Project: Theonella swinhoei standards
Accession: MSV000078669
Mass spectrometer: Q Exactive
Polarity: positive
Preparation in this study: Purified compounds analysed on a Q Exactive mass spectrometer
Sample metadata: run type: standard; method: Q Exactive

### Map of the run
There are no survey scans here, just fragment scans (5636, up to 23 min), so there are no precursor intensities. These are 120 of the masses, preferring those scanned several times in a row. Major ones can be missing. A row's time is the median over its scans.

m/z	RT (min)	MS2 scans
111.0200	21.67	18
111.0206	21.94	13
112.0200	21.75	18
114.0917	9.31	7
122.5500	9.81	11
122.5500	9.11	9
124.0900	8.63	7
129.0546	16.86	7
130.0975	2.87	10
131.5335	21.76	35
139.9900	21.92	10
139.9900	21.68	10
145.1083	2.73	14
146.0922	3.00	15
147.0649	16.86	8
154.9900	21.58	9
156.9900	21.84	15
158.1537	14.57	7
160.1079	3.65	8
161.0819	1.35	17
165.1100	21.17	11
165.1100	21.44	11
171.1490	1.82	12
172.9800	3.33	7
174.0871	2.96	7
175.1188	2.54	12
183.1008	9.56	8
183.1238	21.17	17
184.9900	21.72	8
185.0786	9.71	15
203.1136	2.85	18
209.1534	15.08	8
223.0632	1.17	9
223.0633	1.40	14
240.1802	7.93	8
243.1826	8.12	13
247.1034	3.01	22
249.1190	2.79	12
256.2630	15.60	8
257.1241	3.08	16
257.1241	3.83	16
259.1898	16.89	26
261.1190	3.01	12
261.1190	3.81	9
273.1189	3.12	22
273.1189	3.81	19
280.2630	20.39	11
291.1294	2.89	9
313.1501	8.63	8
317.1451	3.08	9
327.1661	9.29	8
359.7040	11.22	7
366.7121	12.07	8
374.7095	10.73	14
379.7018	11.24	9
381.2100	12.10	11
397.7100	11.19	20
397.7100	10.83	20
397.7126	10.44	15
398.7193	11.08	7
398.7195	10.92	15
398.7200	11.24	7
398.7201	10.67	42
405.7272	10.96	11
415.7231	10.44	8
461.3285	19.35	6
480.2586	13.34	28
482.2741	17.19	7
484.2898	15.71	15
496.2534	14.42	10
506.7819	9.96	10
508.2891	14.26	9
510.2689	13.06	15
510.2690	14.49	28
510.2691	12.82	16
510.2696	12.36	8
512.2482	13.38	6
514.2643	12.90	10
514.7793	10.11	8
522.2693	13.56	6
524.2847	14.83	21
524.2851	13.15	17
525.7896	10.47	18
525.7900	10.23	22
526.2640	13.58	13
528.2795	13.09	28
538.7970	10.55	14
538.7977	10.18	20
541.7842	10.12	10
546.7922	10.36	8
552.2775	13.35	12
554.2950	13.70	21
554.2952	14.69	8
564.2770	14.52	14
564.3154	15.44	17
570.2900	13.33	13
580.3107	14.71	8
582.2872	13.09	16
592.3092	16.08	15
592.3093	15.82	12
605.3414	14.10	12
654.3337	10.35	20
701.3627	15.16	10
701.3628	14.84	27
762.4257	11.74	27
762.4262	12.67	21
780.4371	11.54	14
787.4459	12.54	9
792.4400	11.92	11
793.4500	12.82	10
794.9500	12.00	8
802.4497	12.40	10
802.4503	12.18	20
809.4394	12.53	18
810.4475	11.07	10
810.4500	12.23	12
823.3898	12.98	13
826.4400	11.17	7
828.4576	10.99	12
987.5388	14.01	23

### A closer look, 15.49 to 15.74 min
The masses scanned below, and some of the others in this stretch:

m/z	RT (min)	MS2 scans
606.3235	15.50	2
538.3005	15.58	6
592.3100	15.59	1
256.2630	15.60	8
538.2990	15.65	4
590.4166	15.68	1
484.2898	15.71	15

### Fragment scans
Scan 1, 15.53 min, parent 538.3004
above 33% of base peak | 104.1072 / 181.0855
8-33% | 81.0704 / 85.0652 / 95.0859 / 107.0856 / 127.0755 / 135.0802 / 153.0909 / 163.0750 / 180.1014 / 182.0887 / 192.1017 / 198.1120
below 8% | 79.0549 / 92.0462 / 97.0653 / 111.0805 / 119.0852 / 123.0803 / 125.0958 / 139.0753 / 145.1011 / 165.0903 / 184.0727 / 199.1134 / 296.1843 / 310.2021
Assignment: Ion formula C28H44NO9+; adduct and structure open. (p = 0.92). Likely class: Pyranodioxins.
Assigned peaks: 192.1017 = C11H14NO2+; 181.0855 = C10H13O3+; 163.0750 = C10H11O2+; 153.0909 = C9H13O2+; 139.0753 = C8H11O2+; 135.0802 = C9H11O+; 127.0755 = C7H11O2+; 125.0958 = C8H13O+; 123.0803 = C8H11O+; 111.0805 = C7H11O+; 107.0856 = C8H11+; 104.1072 = C5H14NO+; 95.0859 = C7H11+; 85.0652 = C5H9O+; 81.0704 = C6H9+; 79.0549 = C6H7+

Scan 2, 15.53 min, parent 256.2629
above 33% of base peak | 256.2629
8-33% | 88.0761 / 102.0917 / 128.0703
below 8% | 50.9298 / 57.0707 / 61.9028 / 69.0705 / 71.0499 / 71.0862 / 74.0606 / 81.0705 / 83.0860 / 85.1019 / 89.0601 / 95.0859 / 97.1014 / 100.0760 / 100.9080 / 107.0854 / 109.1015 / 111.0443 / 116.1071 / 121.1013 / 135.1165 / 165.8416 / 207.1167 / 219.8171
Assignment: [M+H]+ of C16H33NO; a weak lead is Palmitamide, CCCCCCCCCCCCCCCC(N)=O or something close to it. (p = 0.61). Likely class: Fatty Acyls.
Assigned peaks: 256.2629 = precursor; 135.1165 = C10H15+; 121.1013 = C9H13+; 116.1071 = C6H14NO+ loss of C10H20; 109.1015 = C8H13+; 107.0854 = C8H11+; 102.0917 = C5H12NO+ loss of C11H22; 100.0760 = C5H10NO+ loss of C11H24; 97.1014 = C7H13+ loss of C9H21NO; 95.0859 = C7H11+; 88.0761 = C4H10NO+ loss of C12H24; 85.1019 = C6H13+ loss of C10H21NO; 83.0860 = C6H11+ loss of C10H23NO; 81.0705 = C6H9+; 74.0606 = C3H8NO+ loss of C13H26; 71.0862 = C5H11+ loss of C11H23NO; 71.0499 = C4H7O+ loss of C12H27N; 69.0705 = C5H9+ loss of C11H25NO; 57.0707 = C4H9+ loss of C12H25NO

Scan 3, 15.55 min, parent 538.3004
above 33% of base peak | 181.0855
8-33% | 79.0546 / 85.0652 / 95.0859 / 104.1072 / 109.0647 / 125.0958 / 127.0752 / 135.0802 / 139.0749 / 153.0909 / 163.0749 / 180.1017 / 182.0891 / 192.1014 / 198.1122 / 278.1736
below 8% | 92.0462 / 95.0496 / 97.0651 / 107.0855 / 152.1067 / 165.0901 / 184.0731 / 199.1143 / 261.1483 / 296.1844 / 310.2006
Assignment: Ion formula C28H44NO9+; adduct and structure open. (p = 0.92). Likely class: Pyranodioxins.
Assigned peaks: 261.1483 = C16H21O3+; 198.1122 = C10H16NO3+; 181.0855 = C10H13O3+; 180.1017 = C10H14NO2+; 163.0749 = C10H11O2+; 153.0909 = C9H13O2+; 152.1067 = C9H14NO+; 139.0749 = C8H11O2+; 135.0802 = C9H11O+; 127.0752 = C7H11O2+; 125.0958 = C8H13O+; 109.0647 = C7H9O+; 107.0855 = C8H11+; 104.1072 = C5H14NO+; 97.0651 = C6H9O+; 95.0859 = C7H11+; 85.0652 = C5H9O+; 79.0546 = C6H7+

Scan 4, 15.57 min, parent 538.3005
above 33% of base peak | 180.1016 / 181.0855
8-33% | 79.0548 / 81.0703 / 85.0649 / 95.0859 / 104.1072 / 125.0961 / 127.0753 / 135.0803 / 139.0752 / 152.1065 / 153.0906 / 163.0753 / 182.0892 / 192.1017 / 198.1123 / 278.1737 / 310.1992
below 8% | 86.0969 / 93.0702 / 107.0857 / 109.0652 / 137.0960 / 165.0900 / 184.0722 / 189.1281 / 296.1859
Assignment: Ion formula C28H44NO9+; adduct and structure open. (p = 0.92). Likely class: Pyranodioxins.
Assigned peaks: 198.1123 = C10H16NO3+; 192.1017 = C11H14NO2+; 181.0855 = C10H13O3+; 180.1016 = C10H14NO2+; 163.0753 = C10H11O2+; 153.0906 = C9H13O2+; 152.1065 = C9H14NO+; 139.0752 = C8H11O2+; 137.0960 = C9H13O+; 135.0803 = C9H11O+; 127.0753 = C7H11O2+; 125.0961 = C8H13O+; 107.0857 = C8H11+; 104.1072 = C5H14NO+; 95.0859 = C7H11+; 85.0649 = C5H9O+; 81.0703 = C6H9+; 79.0548 = C6H7+

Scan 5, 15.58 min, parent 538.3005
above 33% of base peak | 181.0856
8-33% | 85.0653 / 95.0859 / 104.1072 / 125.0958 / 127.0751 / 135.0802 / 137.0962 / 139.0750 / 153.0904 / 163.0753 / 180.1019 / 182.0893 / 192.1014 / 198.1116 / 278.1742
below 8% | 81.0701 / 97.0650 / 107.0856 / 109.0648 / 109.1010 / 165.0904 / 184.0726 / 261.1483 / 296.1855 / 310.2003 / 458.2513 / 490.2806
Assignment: Ion formula C28H44NO9+; adduct and structure open. (p = 0.92). Likely class: Pyranodioxins.
Assigned peaks: 490.2806 = C27H40NO7+ loss of CH4O2; 296.1855 = C16H26NO4+; 261.1483 = C16H21O3+; 181.0856 = C10H13O3+; 180.1019 = C10H14NO2+; 163.0753 = C10H11O2+; 139.0750 = C8H11O2+; 137.0962 = C9H13O+; 135.0802 = C9H11O+; 127.0751 = C7H11O2+; 125.0958 = C8H13O+; 109.1010 = C8H13+; 109.0648 = C7H9O+; 107.0856 = C8H11+; 104.1072 = C5H14NO+; 97.0650 = C6H9O+; 95.0859 = C7H11+; 85.0653 = C5H9O+; 81.0701 = C6H9+

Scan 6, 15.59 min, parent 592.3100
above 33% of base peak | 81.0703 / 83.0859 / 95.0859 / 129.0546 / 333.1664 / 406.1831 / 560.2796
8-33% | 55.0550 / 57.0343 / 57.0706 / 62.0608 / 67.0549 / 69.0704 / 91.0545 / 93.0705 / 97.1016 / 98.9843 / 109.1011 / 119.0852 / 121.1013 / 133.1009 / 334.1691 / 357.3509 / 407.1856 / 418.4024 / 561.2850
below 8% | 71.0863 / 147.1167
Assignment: Ion formula probably C29H47NNaO10+. (p = 0.51).
Assigned peaks: 406.1831 = C19H29NNaO7+ loss of C10H18O3; 147.1167 = C11H15+; 133.1009 = C10H13+; 129.0546 = C6H9O3+; 121.1013 = C9H13+; 119.0852 = C9H11+; 109.1011 = C8H13+; 97.1016 = C7H13+; 95.0859 = C7H11+; 93.0705 = C7H9+; 91.0545 = C7H7+; 83.0859 = C6H11+; 81.0703 = C6H9+; 71.0863 = C5H11+; 69.0704 = C5H9+; 67.0549 = C5H7+; 62.0608 = C2H8NO+; 57.0706 = C4H9+; 57.0343 = C3H5O+; 55.0550 = C4H7+

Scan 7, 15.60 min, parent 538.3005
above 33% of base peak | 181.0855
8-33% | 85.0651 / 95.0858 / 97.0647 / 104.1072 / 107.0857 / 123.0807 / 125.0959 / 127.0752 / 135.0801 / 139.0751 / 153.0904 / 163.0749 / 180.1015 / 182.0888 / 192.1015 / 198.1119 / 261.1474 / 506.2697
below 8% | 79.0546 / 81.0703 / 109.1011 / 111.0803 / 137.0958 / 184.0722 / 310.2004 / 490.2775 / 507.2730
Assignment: Ion formula C28H44NO9+; adduct and structure open. (p = 0.92). Likely class: Pyranodioxins.
Assigned peaks: 192.1015 = C11H14NO2+; 181.0855 = C10H13O3+; 180.1015 = C10H14NO2+; 163.0749 = C10H11O2+; 153.0904 = C9H13O2+; 139.0751 = C8H11O2+; 135.0801 = C9H11O+; 127.0752 = C7H11O2+; 125.0959 = C8H13O+; 123.0807 = C8H11O+; 111.0803 = C7H11O+; 109.1011 = C8H13+; 107.0857 = C8H11+; 104.1072 = C5H14NO+; 97.0647 = C6H9O+; 95.0858 = C7H11+; 85.0651 = C5H9O+; 81.0703 = C6H9+; 79.0546 = C6H7+

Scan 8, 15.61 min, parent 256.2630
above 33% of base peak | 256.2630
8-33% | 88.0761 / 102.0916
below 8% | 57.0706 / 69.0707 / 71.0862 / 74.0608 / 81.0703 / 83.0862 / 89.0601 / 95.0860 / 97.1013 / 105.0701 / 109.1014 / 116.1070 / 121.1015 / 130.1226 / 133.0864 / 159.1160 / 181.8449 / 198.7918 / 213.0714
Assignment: Likely Palmitamide, CCCCCCCCCCCCCCCC(N)=O or a close isomer (C16H33NO, [M+H]+). (p = 0.84). Likely class: Fatty Acyls.
Assigned peaks: 256.2630 = precursor; 130.1226 = C7H16NO+ loss of C9H18; 121.1015 = C9H13+; 116.1070 = C6H14NO+ loss of C10H20; 109.1014 = C8H13+; 102.0916 = C5H12NO+ loss of C11H22; 97.1013 = C7H13+ loss of C9H21NO; 95.0860 = C7H11+; 88.0761 = C4H10NO+ loss of C12H24; 83.0862 = C6H11+ loss of C10H23NO; 81.0703 = C6H9+; 74.0608 = C3H8NO+ loss of C13H26; 71.0862 = C5H11+ loss of C11H23NO; 69.0707 = C5H9+ loss of C11H25NO; 57.0706 = C4H9+ loss of C12H25NO

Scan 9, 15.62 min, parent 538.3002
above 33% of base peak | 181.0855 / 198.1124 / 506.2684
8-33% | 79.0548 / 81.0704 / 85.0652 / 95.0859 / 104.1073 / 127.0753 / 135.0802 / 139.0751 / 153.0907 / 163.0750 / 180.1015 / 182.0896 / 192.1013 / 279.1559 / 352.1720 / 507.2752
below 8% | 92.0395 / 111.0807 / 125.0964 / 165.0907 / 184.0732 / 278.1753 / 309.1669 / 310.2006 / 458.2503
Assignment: Ion formula C28H44NO9+; adduct and structure open. This scan alone may not settle the call. (p = 0.90).
Assigned peaks: 278.1753 = C16H24NO3+; 198.1124 = C10H16NO3+; 181.0855 = C10H13O3+; 180.1015 = C10H14NO2+; 165.0907 = C10H13O2+; 163.0750 = C10H11O2+; 153.0907 = C9H13O2+; 139.0751 = C8H11O2+; 135.0802 = C9H11O+; 127.0753 = C7H11O2+; 125.0964 = C8H13O+; 111.0807 = C7H11O+; 104.1073 = C5H14NO+; 95.0859 = C7H11+; 85.0652 = C5H9O+; 81.0704 = C6H9+; 79.0548 = C6H7+

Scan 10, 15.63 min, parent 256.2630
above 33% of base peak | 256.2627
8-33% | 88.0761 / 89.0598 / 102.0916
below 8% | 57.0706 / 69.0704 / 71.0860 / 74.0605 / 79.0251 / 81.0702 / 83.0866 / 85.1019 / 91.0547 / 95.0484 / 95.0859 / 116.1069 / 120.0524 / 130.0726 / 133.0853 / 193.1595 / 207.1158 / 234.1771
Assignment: [M+H]+ of C16H33NO; a weak lead is Palmitamide, CCCCCCCCCCCCCCCC(N)=O or something close to it. (p = 0.64). Likely class: Fatty Acyls.
Assigned peaks: 256.2627 = precursor; 116.1069 = C6H14NO+ loss of C10H20; 102.0916 = C5H12NO+ loss of C11H22; 95.0859 = C7H11+; 88.0761 = C4H10NO+ loss of C12H24; 85.1019 = C6H13+ loss of C10H21NO; 83.0866 = C6H11+ loss of C10H23NO; 81.0702 = C6H9+; 74.0605 = C3H8NO+ loss of C13H26; 71.0860 = C5H11+ loss of C11H23NO; 69.0704 = C5H9+ loss of C11H25NO; 57.0706 = C4H9+ loss of C12H25NO

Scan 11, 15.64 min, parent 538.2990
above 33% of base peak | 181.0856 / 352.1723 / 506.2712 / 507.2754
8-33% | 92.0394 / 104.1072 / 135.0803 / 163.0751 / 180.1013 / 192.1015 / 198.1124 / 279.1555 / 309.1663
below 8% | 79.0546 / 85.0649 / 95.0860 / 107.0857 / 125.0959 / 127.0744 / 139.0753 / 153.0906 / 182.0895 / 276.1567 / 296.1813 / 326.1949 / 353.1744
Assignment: Ion formula C28H44NO9+; adduct and structure open. This scan alone may not settle the call.

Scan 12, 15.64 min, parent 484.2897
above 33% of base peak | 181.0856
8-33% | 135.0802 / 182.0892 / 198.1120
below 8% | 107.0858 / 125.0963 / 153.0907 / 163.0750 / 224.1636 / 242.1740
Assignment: Ion formula probably C25H42NO8+. (p = 0.82).
Assigned peaks: 198.1120 = C10H16NO3+; 181.0856 = C10H13O3+; 153.0907 = C9H13O2+; 135.0802 = C9H11O+; 125.0963 = C8H13O+; 107.0858 = C8H11+

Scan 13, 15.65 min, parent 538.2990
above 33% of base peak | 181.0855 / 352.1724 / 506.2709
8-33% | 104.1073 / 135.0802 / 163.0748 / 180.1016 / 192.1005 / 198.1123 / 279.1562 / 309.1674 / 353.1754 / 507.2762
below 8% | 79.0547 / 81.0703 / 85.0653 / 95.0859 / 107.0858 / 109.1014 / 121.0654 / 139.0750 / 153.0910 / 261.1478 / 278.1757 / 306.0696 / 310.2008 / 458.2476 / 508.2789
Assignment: Ion formula C28H44NO9+; adduct and structure open. This scan alone may not settle the call.

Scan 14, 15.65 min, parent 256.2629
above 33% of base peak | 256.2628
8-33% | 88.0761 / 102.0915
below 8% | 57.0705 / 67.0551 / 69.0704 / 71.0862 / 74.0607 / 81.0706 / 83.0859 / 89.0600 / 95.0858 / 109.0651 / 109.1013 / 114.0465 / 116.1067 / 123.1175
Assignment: Likely Palmitamide, CCCCCCCCCCCCCCCC(N)=O or a close isomer (C16H33NO, [M+H]+). (p = 0.84). Likely class: Fatty Acyls.
Assigned peaks: 256.2628 = precursor; 123.1175 = C9H15+; 116.1067 = C6H14NO+ loss of C10H20; 109.1013 = C8H13+; 102.0915 = C5H12NO+ loss of C11H22; 95.0858 = C7H11+; 88.0761 = C4H10NO+ loss of C12H24; 83.0859 = C6H11+ loss of C10H23NO; 81.0706 = C6H9+; 74.0607 = C3H8NO+ loss of C13H26; 71.0862 = C5H11+ loss of C11H23NO; 69.0704 = C5H9+ loss of C11H25NO; 67.0551 = C5H7+; 57.0705 = C4H9+ loss of C12H25NO

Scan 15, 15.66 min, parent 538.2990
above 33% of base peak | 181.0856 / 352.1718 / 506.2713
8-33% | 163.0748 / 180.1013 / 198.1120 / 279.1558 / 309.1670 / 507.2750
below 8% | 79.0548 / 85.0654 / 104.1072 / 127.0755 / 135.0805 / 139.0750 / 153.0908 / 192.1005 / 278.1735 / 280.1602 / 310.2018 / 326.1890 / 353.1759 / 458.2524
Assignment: Ion formula C28H44NO9+; adduct and structure open. This scan alone may not settle the call.

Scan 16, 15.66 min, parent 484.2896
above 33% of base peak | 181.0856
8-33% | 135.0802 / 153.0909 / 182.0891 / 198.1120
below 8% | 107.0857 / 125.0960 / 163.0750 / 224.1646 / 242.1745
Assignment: Ion formula probably C25H42NO8+. (p = 0.82).
Assigned peaks: 224.1646 = C13H22NO2+; 198.1120 = C10H16NO3+; 181.0856 = C10H13O3+; 153.0909 = C9H13O2+; 135.0802 = C9H11O+; 125.0960 = C8H13O+; 107.0857 = C8H11+

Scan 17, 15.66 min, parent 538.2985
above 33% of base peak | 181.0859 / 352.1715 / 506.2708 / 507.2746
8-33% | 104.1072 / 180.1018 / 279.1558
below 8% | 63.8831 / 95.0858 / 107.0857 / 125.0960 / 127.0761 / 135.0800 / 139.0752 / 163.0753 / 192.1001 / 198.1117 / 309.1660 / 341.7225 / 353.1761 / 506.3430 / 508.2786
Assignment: Ion formula C28H44NO9+; adduct and structure open. This scan alone may not settle the call.

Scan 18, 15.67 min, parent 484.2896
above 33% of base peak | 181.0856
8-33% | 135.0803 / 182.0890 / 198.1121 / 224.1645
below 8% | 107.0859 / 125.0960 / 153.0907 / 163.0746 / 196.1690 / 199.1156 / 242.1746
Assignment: Ion formula probably C25H42NO8+. (p = 0.82).
Assigned peaks: 242.1746 = C13H24NO3+; 224.1645 = C13H22NO2+; 198.1121 = C10H16NO3+; 181.0856 = C10H13O3+; 153.0907 = C9H13O2+; 135.0803 = C9H11O+; 125.0960 = C8H13O+

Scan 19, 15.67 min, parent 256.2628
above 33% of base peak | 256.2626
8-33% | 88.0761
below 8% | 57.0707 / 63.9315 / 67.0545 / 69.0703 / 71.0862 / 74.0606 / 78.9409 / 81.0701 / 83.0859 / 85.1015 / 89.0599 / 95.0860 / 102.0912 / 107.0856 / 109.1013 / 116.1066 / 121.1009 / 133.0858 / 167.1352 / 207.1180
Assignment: Fragments with one fitting formula: 88.0761 C4H10NO+, 85.1015 C6H13+, 83.0859 C6H11+, 74.0606 C3H8NO+, 71.0862 C5H11+, 69.0703 C5H9+, 57.0707 C4H9+.

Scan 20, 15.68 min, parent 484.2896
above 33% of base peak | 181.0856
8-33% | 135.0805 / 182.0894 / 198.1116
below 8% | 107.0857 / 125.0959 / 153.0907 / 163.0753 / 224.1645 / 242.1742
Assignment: Ion formula probably C25H42NO8+. (p = 0.82).
Assigned peaks: 224.1645 = C13H22NO2+; 181.0856 = C10H13O3+; 163.0753 = C10H11O2+; 153.0907 = C9H13O2+; 135.0805 = C9H11O+; 125.0959 = C8H13O+; 107.0857 = C8H11+

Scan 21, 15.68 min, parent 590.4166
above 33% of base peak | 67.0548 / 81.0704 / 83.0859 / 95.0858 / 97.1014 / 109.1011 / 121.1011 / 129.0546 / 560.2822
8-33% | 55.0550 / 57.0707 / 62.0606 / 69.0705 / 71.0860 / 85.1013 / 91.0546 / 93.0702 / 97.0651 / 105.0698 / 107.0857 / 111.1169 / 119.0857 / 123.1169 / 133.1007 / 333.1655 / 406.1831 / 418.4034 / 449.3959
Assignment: Tentatively the lipid LPE 26:2 (C31H60NO7P, [M+H]+). (p = 0.79).
Assigned peaks: 133.1007 = C10H13+; 129.0546 = C6H9O3+; 123.1169 = C9H15+; 121.1011 = C9H13+; 119.0857 = C9H11+; 111.1169 = C8H15+; 109.1011 = C8H13+; 107.0857 = C8H11+; 105.0698 = C8H9+; 97.1014 = C7H13+; 97.0651 = C6H9O+; 95.0858 = C7H11+; 93.0702 = C7H9+; 91.0546 = C7H7+; 85.1013 = C6H13+; 83.0859 = C6H11+; 81.0704 = C6H9+; 71.0860 = C5H11+; 69.0705 = C5H9+; 67.0548 = C5H7+; 62.0606 = C2H8NO+; 57.0707 = C4H9+; 55.0550 = C4H7+

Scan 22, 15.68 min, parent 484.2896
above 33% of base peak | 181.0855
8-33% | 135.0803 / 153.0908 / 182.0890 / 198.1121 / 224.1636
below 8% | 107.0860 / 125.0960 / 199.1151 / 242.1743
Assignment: Ion formula probably C25H42NO8+. (p = 0.82).
Assigned peaks: 198.1121 = C10H16NO3+; 181.0855 = C10H13O3+; 153.0908 = C9H13O2+; 135.0803 = C9H11O+; 125.0960 = C8H13O+

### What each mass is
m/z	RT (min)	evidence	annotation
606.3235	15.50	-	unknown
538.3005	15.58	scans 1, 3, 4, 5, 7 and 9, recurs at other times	C28H44NO9+ (perhaps background, or a peak's tail)
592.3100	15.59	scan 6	tentatively C29H47NNaO10+
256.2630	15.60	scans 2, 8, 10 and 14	likely Palmitamide or an isomer, C16H33NO [M+H]+, usually a lab contaminant
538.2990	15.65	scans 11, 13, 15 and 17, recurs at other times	probably C28H44NO9+ (perhaps background, or a peak's tail)
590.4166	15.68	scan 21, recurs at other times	tentatively LPE 26:2, C31H60NO7P [M+H]+ (perhaps background, or a peak's tail)
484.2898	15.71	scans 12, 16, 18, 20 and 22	tentatively C25H42NO8+